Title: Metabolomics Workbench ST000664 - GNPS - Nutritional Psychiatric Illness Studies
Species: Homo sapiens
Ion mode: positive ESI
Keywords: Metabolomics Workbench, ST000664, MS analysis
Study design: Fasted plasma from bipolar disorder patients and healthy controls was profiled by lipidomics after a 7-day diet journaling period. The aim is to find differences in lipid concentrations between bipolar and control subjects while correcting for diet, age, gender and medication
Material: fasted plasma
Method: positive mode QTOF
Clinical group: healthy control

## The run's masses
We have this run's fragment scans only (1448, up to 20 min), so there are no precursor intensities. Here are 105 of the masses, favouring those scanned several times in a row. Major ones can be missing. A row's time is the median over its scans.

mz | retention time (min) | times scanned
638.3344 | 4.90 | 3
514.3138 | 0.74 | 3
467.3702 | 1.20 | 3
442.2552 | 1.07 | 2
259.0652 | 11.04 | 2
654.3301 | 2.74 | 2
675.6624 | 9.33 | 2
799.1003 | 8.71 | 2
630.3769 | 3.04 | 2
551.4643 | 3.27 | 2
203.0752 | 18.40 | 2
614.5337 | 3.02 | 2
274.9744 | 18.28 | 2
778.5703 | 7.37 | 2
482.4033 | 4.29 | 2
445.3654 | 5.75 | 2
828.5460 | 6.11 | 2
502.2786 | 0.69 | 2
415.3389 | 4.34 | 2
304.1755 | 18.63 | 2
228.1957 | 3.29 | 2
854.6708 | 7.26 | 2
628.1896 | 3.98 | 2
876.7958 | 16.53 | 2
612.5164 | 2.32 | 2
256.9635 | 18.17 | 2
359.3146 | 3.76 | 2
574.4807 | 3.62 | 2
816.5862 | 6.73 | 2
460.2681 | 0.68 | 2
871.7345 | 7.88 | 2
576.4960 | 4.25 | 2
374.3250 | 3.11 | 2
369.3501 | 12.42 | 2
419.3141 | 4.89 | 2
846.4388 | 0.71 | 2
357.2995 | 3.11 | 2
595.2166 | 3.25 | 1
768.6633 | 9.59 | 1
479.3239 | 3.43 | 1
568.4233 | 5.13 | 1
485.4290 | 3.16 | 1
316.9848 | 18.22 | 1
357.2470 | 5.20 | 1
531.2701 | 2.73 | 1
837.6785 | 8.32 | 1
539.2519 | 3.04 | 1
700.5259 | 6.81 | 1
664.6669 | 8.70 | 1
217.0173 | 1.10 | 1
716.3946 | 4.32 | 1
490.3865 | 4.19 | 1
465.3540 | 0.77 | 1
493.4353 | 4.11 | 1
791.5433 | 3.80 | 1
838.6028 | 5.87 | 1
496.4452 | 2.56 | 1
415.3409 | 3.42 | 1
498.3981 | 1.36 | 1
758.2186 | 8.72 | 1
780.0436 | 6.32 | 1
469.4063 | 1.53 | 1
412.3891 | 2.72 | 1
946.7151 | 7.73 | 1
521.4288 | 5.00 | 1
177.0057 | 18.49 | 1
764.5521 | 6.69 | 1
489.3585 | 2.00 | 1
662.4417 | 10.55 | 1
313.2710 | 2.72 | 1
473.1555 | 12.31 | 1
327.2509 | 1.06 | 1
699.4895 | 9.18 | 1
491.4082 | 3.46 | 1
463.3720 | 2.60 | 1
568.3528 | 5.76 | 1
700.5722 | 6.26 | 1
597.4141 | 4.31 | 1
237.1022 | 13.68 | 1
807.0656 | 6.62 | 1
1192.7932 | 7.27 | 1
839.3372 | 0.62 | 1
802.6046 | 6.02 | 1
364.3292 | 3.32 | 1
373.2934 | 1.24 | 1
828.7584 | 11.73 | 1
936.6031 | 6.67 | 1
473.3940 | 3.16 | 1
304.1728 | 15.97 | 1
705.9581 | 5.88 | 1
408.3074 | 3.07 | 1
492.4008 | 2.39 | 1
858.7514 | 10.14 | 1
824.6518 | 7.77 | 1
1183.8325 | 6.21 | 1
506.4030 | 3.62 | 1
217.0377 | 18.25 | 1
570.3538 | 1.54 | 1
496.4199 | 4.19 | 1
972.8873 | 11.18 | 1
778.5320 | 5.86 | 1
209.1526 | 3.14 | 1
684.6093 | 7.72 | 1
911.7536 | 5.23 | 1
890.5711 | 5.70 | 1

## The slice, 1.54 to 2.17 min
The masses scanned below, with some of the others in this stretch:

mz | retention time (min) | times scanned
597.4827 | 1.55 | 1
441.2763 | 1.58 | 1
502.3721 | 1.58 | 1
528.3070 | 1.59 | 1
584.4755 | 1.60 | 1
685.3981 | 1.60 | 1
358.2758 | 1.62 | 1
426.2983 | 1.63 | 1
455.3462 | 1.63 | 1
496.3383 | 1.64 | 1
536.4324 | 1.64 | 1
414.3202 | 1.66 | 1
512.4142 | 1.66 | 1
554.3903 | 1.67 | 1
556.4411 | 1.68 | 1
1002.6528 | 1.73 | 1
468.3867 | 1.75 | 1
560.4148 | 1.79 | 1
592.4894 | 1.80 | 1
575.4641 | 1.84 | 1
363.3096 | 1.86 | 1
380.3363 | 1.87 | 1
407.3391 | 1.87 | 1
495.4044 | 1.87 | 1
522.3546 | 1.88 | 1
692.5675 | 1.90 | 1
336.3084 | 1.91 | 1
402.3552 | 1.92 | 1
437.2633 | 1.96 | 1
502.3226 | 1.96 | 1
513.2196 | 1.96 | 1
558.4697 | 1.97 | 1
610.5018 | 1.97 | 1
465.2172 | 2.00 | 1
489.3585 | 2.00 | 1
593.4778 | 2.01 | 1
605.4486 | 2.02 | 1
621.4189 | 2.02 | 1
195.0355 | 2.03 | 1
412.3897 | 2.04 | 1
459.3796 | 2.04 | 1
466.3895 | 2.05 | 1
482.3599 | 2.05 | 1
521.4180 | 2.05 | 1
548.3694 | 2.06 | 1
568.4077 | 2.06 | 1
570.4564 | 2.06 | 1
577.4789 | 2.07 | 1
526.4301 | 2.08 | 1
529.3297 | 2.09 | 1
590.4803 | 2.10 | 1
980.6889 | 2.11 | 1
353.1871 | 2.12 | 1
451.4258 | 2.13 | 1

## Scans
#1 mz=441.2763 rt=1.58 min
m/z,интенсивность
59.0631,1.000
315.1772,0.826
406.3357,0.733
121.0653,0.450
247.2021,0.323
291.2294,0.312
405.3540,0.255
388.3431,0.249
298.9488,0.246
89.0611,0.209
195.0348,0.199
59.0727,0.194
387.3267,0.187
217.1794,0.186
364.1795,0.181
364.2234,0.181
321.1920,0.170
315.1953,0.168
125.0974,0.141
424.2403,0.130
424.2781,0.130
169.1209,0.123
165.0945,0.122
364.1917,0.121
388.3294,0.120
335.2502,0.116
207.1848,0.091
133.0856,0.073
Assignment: Low-mass fragments fit 125.0974 C8H13O+, 89.0611 C4H9O2+. Often a marker: 89.0611 (polyethylene glycol unit); isomers are possible. Formula: undetermined. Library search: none.

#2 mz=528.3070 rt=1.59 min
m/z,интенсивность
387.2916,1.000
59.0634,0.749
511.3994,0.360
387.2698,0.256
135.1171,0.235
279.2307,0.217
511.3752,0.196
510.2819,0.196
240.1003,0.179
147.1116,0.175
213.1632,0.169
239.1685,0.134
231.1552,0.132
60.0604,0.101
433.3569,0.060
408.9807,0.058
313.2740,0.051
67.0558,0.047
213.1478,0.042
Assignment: [M+H]+ of LPE 22:5, C27H46NO7P (rule-based lipid annotation). The chain is known only by its carbons and double bonds.
Peak assignments:
- 135.1171 C10H15+
- 213.1478 C12H21O3+
- 213.1632 C16H21+
- 239.1685 C17H21N+•
- 240.1003 C8H19NO5P+
- 279.2307 C18H31O2+
- 313.2740 C19H37O3+
- 387.2916 C25H39O3+

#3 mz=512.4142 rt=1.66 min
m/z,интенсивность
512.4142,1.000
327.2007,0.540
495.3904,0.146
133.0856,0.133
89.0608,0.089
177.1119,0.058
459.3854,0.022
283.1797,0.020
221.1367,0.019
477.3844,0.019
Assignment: Ion C26H58NO8+, likely [M+NH4]+ of C26H54O8; structure open. Class: Organooxygen compounds.
Peak assignments:
- 89.0608 C4H9O2+
- 133.0856 C6H13O3+
- 177.1119 C8H17O4+
- 327.2007 C14H31O8+
- 495.3904 C26H55O8+
- 512.4142 precursor
Structure candidates for C26H54O8 [M+NH4]+, most likely first:
- 0.18 Dodecylheptaglycol, CCCCCCCCCCCCOCCOCCOCCOCCOCCOCCOCCO
- 0.07 CCCCCCCCCCC(C)OCCOCCOCCOCCOCCOCCOCCO (in silico)
- 0.06 CCCCCCCC(CCCC)OCCOCCOCCOCCOCCOCCOCCO
- 0.69 not listed

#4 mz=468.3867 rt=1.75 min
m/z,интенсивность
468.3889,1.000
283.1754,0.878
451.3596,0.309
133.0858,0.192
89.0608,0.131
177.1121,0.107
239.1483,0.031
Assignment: Ion C24H54NO7+, likely [M+NH4]+ of C24H50O7; structure open. Class: Organooxygen compounds.
Peak assignments:
- 283.1754 C12H27O7+
- 468.3889 precursor
Structure candidates for C24H50O7 [M+NH4]+, most likely first:
- 0.45 Hexaethylene glycol monododecyl ether, CCCCCCCCCCCCOCCOCCOCCOCCOCCOCCO
- 0.04 CCCCCCCCCCC(C)OCCOCCOCCOCCOCCOCCO (in silico)
- 0.03 CCCCCCCC(CCCC)OCCOCCOCCOCCOCCOCCO
- 0.48 not listed

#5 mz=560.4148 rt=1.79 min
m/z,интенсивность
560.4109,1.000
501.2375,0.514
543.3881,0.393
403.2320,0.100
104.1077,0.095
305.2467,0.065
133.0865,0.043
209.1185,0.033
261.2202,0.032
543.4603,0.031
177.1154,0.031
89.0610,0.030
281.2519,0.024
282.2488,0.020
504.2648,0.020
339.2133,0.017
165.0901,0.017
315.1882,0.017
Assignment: Ion C30H58NO8+, likely [M+NH4]+ of C30H54O8; structure open.
Peak assignments:
- 209.1185 C12H17O3+
- 261.2202 C18H29O+
- 305.2467 C20H33O2+
- 403.2320 C20H35O8+
- 543.3881 C30H55O8+
- 560.4109 precursor
Structure candidates for C30H54O8 [M+NH4]+, most likely first:
- 0.11 CCCCCCCCCCc1ccc(OCCOCCOCCOCCOCCOCCOCCO)cc1 (in silico)
- 0.04 CCCCCCCC(C)(C)c1ccc(OCCOCCOCCOCCOCCOCCOCCO)cc1 (in silico)
- 0.85 not listed

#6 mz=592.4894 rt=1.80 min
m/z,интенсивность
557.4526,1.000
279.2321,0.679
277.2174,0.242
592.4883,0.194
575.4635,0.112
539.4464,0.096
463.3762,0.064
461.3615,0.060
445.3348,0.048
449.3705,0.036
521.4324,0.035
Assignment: Ion C36H66NO5+, likely [M+NH4]+ of C36H62O5; structure open.

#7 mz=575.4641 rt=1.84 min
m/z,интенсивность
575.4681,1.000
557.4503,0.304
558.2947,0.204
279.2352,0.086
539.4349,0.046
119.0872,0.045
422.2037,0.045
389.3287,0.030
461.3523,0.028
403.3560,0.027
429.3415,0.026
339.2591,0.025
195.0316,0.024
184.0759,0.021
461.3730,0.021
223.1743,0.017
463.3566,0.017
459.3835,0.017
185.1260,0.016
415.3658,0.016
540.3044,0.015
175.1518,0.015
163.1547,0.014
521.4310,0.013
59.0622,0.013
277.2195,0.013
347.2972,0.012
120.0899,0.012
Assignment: Comes out with scan 6, and the two masses fit one molecule, C36H62O5, as [M+NH4]+ there and [M+H]+ here. So this ion is probably C36H63O5+.

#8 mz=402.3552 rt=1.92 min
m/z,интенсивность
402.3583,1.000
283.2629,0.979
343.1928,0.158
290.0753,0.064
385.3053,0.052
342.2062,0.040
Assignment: Ion formula probably C23H48NO4+. This scan alone may not settle the call.
Peak assignments:
- 283.2629 C18H35O2+
- 402.3583 precursor

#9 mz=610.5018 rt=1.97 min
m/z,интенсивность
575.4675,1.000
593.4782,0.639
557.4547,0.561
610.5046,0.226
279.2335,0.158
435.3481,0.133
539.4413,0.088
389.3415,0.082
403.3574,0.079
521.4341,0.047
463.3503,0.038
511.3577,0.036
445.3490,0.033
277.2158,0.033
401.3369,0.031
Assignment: Ion C36H68NO6+, likely [M+NH4]+ of C36H64O6; structure open.
Peak assignments:
- 279.2335 C18H31O2+
- 389.3415 C26H45O2+
- 403.3574 C27H47O2+
- 435.3481 C27H47O4+
- 521.4341 C36H57O2+
- 557.4547 C36H61O4+
- 575.4675 C36H63O5+
- 593.4782 C36H65O6+
- 610.5046 precursor

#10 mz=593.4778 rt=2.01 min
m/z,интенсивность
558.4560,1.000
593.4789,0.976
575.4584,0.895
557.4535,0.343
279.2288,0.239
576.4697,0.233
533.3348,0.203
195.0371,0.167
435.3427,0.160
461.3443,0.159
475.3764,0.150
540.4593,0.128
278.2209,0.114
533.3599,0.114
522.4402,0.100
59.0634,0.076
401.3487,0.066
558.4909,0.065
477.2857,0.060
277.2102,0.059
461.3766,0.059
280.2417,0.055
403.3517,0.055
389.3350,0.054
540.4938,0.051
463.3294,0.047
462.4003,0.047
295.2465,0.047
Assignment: Elutes with scan 9, and together they fit one molecule, C36H64O6, as [M+NH4]+ there and [M+H]+ here. That would make the ion C36H65O6+.

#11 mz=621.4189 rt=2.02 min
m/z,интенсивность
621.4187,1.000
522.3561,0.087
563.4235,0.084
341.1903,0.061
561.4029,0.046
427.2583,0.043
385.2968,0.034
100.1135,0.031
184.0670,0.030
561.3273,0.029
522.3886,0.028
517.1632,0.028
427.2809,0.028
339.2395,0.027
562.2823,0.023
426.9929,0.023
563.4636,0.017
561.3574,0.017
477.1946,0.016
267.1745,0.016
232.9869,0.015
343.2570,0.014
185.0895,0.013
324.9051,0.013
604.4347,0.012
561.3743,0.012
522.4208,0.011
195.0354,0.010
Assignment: Mass differences fit C2H4O2 to 561.4029. Low-mass fragments fit 100.1135 C6H14N+. Formula: undetermined. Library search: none.

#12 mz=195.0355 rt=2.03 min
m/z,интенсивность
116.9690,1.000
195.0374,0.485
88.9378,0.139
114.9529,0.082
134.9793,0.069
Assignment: Likely inorganic or metal-containing ion.

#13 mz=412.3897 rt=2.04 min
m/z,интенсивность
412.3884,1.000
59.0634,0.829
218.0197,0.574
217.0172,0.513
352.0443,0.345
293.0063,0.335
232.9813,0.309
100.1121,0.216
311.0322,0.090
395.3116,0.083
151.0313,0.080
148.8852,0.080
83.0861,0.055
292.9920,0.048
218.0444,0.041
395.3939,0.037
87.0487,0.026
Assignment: Low-mass fragments fit 100.1121 C6H14N+, 83.0861 C6H11+. Formula: undetermined. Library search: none.

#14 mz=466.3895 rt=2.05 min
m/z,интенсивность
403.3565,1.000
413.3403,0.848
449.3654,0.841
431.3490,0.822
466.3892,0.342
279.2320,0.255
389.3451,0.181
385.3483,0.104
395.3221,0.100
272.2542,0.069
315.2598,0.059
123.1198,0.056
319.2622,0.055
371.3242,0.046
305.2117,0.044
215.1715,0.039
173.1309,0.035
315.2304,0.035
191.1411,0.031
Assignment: Tentatively the lipid FA 28:4;O2 (C28H48O4, [M+NH4]+).
Peak assignments:
- 279.2320 C18H31O2+
- 319.2622 C21H35O2+
- 385.3483 C27H45O+
- 389.3451 C26H45O2+
- 403.3565 C27H47O2+
- 413.3403 C28H45O2+
- 449.3654 C28H49O4+
- 466.3892 precursor

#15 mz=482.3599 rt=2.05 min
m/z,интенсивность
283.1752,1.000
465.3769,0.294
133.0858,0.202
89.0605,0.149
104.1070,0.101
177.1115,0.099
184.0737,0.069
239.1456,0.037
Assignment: Ion formula probably C24H53NO6P+.

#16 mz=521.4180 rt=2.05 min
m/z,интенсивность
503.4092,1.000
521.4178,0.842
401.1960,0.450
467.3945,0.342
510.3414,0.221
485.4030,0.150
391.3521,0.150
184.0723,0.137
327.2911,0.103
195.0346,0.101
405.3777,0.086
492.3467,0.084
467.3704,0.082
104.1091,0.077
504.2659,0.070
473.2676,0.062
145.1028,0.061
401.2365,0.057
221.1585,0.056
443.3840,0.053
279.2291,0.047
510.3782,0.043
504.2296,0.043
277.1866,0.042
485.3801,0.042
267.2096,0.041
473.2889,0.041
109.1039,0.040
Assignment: Ion formula probably C32H57O5+.
Peak assignments:
- 267.2096 C20H27+
- 327.2911 C20H39O3+
- 467.3704 C28H51O5+
- 485.4030 C32H53O3+
- 503.4092 C32H55O4+
- 521.4178 precursor
Structure candidates for C32H56O5 [M+H]+, most likely first:
- 0.38 CCCCCCCCOC(=O)CCC(C)C1CCC2C3C(O)CC4CC(O)CCC4(C)C3CC(O)C12C
- 0.04 CC(C)CCCCCOC(=O)CCC(C)C1CCC2C3C(O)CC4CC(O)CCC4(C)C3CC(O)C12C
- 0.58 not listed

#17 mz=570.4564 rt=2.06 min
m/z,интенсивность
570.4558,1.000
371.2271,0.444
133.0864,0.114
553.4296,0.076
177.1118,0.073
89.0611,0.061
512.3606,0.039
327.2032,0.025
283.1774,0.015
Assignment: Ion C29H64NO9+, likely [M+NH4]+ of C29H60O9; structure open. Class: Organooxygen compounds.
Peak assignments:
- 89.0611 C4H9O2+
- 133.0864 C6H13O3+
- 177.1118 C8H17O4+
- 327.2032 C14H31O8+
- 371.2271 C16H35O9+
- 553.4296 C29H61O9+
- 570.4558 precursor
Structure candidates for C29H60O9 [M+NH4]+, most likely first:
- 0.23 CCCCCCCCCCCC(C)OCCOCCOCCOCCOCCOCCOCCOCCO
- 0.06 CCCCCCCCCCCCCOCCOCCOCCOCCOCCOCCOCCOCCO
- 0.03 CCCCCCC(CCCCCC)OCCOCCOCCOCCOCCOCCOCCOCCO (in silico)
- 0.68 not listed

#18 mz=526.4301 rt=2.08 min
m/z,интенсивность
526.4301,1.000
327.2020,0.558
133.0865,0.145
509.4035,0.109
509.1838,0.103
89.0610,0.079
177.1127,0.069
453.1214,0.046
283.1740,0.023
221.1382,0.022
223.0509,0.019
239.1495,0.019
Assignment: Ion C27H60NO8+, likely [M+NH4]+ of C27H56O8; structure open. Class: Organooxygen compounds.
Peak assignments:
- 283.1740 C12H27O7+
- 327.2020 C14H31O8+
- 509.4035 C27H57O8+
- 526.4301 precursor

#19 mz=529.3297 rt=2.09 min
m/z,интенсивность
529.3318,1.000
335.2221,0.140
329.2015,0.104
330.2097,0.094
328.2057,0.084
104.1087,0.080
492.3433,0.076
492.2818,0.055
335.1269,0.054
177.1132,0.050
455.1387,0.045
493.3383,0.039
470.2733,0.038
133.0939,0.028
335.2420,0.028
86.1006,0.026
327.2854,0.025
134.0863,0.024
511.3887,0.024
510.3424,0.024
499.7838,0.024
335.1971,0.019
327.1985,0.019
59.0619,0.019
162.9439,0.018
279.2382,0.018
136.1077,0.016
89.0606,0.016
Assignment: Low-mass fragments fit 89.0606 C4H9O2+. Formula: undetermined. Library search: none.

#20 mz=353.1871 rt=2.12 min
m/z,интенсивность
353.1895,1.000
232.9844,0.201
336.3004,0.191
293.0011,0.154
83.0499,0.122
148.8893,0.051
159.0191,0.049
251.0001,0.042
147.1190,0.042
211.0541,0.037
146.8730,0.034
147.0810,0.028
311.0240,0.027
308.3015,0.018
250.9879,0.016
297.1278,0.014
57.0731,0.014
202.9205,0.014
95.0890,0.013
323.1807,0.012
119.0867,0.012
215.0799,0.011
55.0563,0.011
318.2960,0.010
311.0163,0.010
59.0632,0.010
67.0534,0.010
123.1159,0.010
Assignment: Low-mass fragments fit 119.0867 C9H11+, 83.0499 C5H7O+. Formula: undetermined. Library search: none.

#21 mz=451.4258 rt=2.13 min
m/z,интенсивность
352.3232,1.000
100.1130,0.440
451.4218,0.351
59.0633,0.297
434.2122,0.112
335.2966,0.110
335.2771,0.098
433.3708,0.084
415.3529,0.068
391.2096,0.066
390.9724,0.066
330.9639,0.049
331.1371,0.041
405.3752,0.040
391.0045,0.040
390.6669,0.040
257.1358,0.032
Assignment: Low-mass fragments fit 100.1130 C6H14N+. Ranked ion formulas (unconfirmed): C28H55N2O2+ 0.24. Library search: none.

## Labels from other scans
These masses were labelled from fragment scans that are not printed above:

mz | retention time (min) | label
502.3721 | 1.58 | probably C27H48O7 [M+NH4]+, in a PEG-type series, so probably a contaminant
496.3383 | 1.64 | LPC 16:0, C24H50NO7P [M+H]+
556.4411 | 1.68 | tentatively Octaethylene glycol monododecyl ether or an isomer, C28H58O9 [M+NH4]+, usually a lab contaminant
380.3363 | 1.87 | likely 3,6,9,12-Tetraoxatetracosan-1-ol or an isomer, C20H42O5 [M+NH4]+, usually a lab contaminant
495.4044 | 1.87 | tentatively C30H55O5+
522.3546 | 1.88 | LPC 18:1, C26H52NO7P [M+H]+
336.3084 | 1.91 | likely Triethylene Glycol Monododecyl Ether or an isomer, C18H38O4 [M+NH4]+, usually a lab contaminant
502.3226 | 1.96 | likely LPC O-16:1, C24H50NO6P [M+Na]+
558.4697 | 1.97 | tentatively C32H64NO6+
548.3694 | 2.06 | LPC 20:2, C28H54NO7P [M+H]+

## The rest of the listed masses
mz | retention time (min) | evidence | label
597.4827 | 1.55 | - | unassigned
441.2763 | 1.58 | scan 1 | unassigned
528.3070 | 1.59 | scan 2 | LPE 22:5, C27H46NO7P [M+H]+
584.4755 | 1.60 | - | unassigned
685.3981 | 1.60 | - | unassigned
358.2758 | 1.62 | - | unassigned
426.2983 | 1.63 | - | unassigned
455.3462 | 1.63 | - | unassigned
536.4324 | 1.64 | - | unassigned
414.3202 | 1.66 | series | likely an ethoxylated polymer, one of a series with steps of C2H4O
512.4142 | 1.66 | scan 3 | probably C26H54O8 [M+NH4]+, in a PEG-type series, so probably a contaminant
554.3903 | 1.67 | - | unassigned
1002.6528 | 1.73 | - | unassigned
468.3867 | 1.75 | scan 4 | probably C24H50O7 [M+NH4]+, in a PEG-type series, so probably a contaminant
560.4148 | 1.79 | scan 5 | probably C30H54O8 [M+NH4]+
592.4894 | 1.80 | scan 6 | probably C36H62O5 [M+NH4]+
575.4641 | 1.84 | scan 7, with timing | probably [M+H]+ of the molecule that gives 592.4894 (C36H62O5)
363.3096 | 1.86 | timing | probably [M+H]+ of the molecule that gives 380.3363 (likely 3,6,9,12-Tetraoxatetracosan-1-ol or an isomer), usually a lab contaminant
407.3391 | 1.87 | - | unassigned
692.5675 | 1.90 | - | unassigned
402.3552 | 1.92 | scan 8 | tentatively C23H48NO4+
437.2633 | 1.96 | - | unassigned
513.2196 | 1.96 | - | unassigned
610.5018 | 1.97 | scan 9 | probably C36H64O6 [M+NH4]+
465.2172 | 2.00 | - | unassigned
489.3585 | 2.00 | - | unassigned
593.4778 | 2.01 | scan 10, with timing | probably [M+H]+ of the molecule that gives 610.5018 (C36H64O6)
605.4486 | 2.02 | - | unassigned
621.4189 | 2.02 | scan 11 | unassigned
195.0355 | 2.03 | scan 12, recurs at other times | probably an inorganic or metal-containing ion (perhaps background, or a peak's tail)
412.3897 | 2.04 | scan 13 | unassigned
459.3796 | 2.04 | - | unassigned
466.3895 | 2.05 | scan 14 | tentatively FA 28:4;O2, C28H48O4 [M+NH4]+
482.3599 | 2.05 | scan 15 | tentatively C24H53NO6P+
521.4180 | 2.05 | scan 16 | tentatively C32H57O5+
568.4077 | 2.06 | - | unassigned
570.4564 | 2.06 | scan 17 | probably C29H60O9 [M+NH4]+
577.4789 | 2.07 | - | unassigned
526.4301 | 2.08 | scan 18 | probably C27H56O8 [M+NH4]+
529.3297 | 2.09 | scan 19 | unassigned
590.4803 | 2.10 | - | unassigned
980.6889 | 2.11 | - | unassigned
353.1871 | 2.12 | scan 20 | unassigned
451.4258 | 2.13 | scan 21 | unassigned

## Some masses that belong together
- At 1.80 min, 2 masses probably come from one molecule, C36H62O5: 592.4894 [M+NH4]+ and 575.4641 [M+H]+.
- At 1.87 min, 2 masses probably come from one molecule, likely 3,6,9,12-Tetraoxatetracosan-1-ol or an isomer (C20H42O5), usually a lab contaminant: 380.3363 [M+NH4]+ and 363.3096 [M+H]+.
- At 1.97 min, 2 masses probably come from one molecule, C36H64O6: 610.5018 [M+NH4]+ and 593.4778 [M+H]+.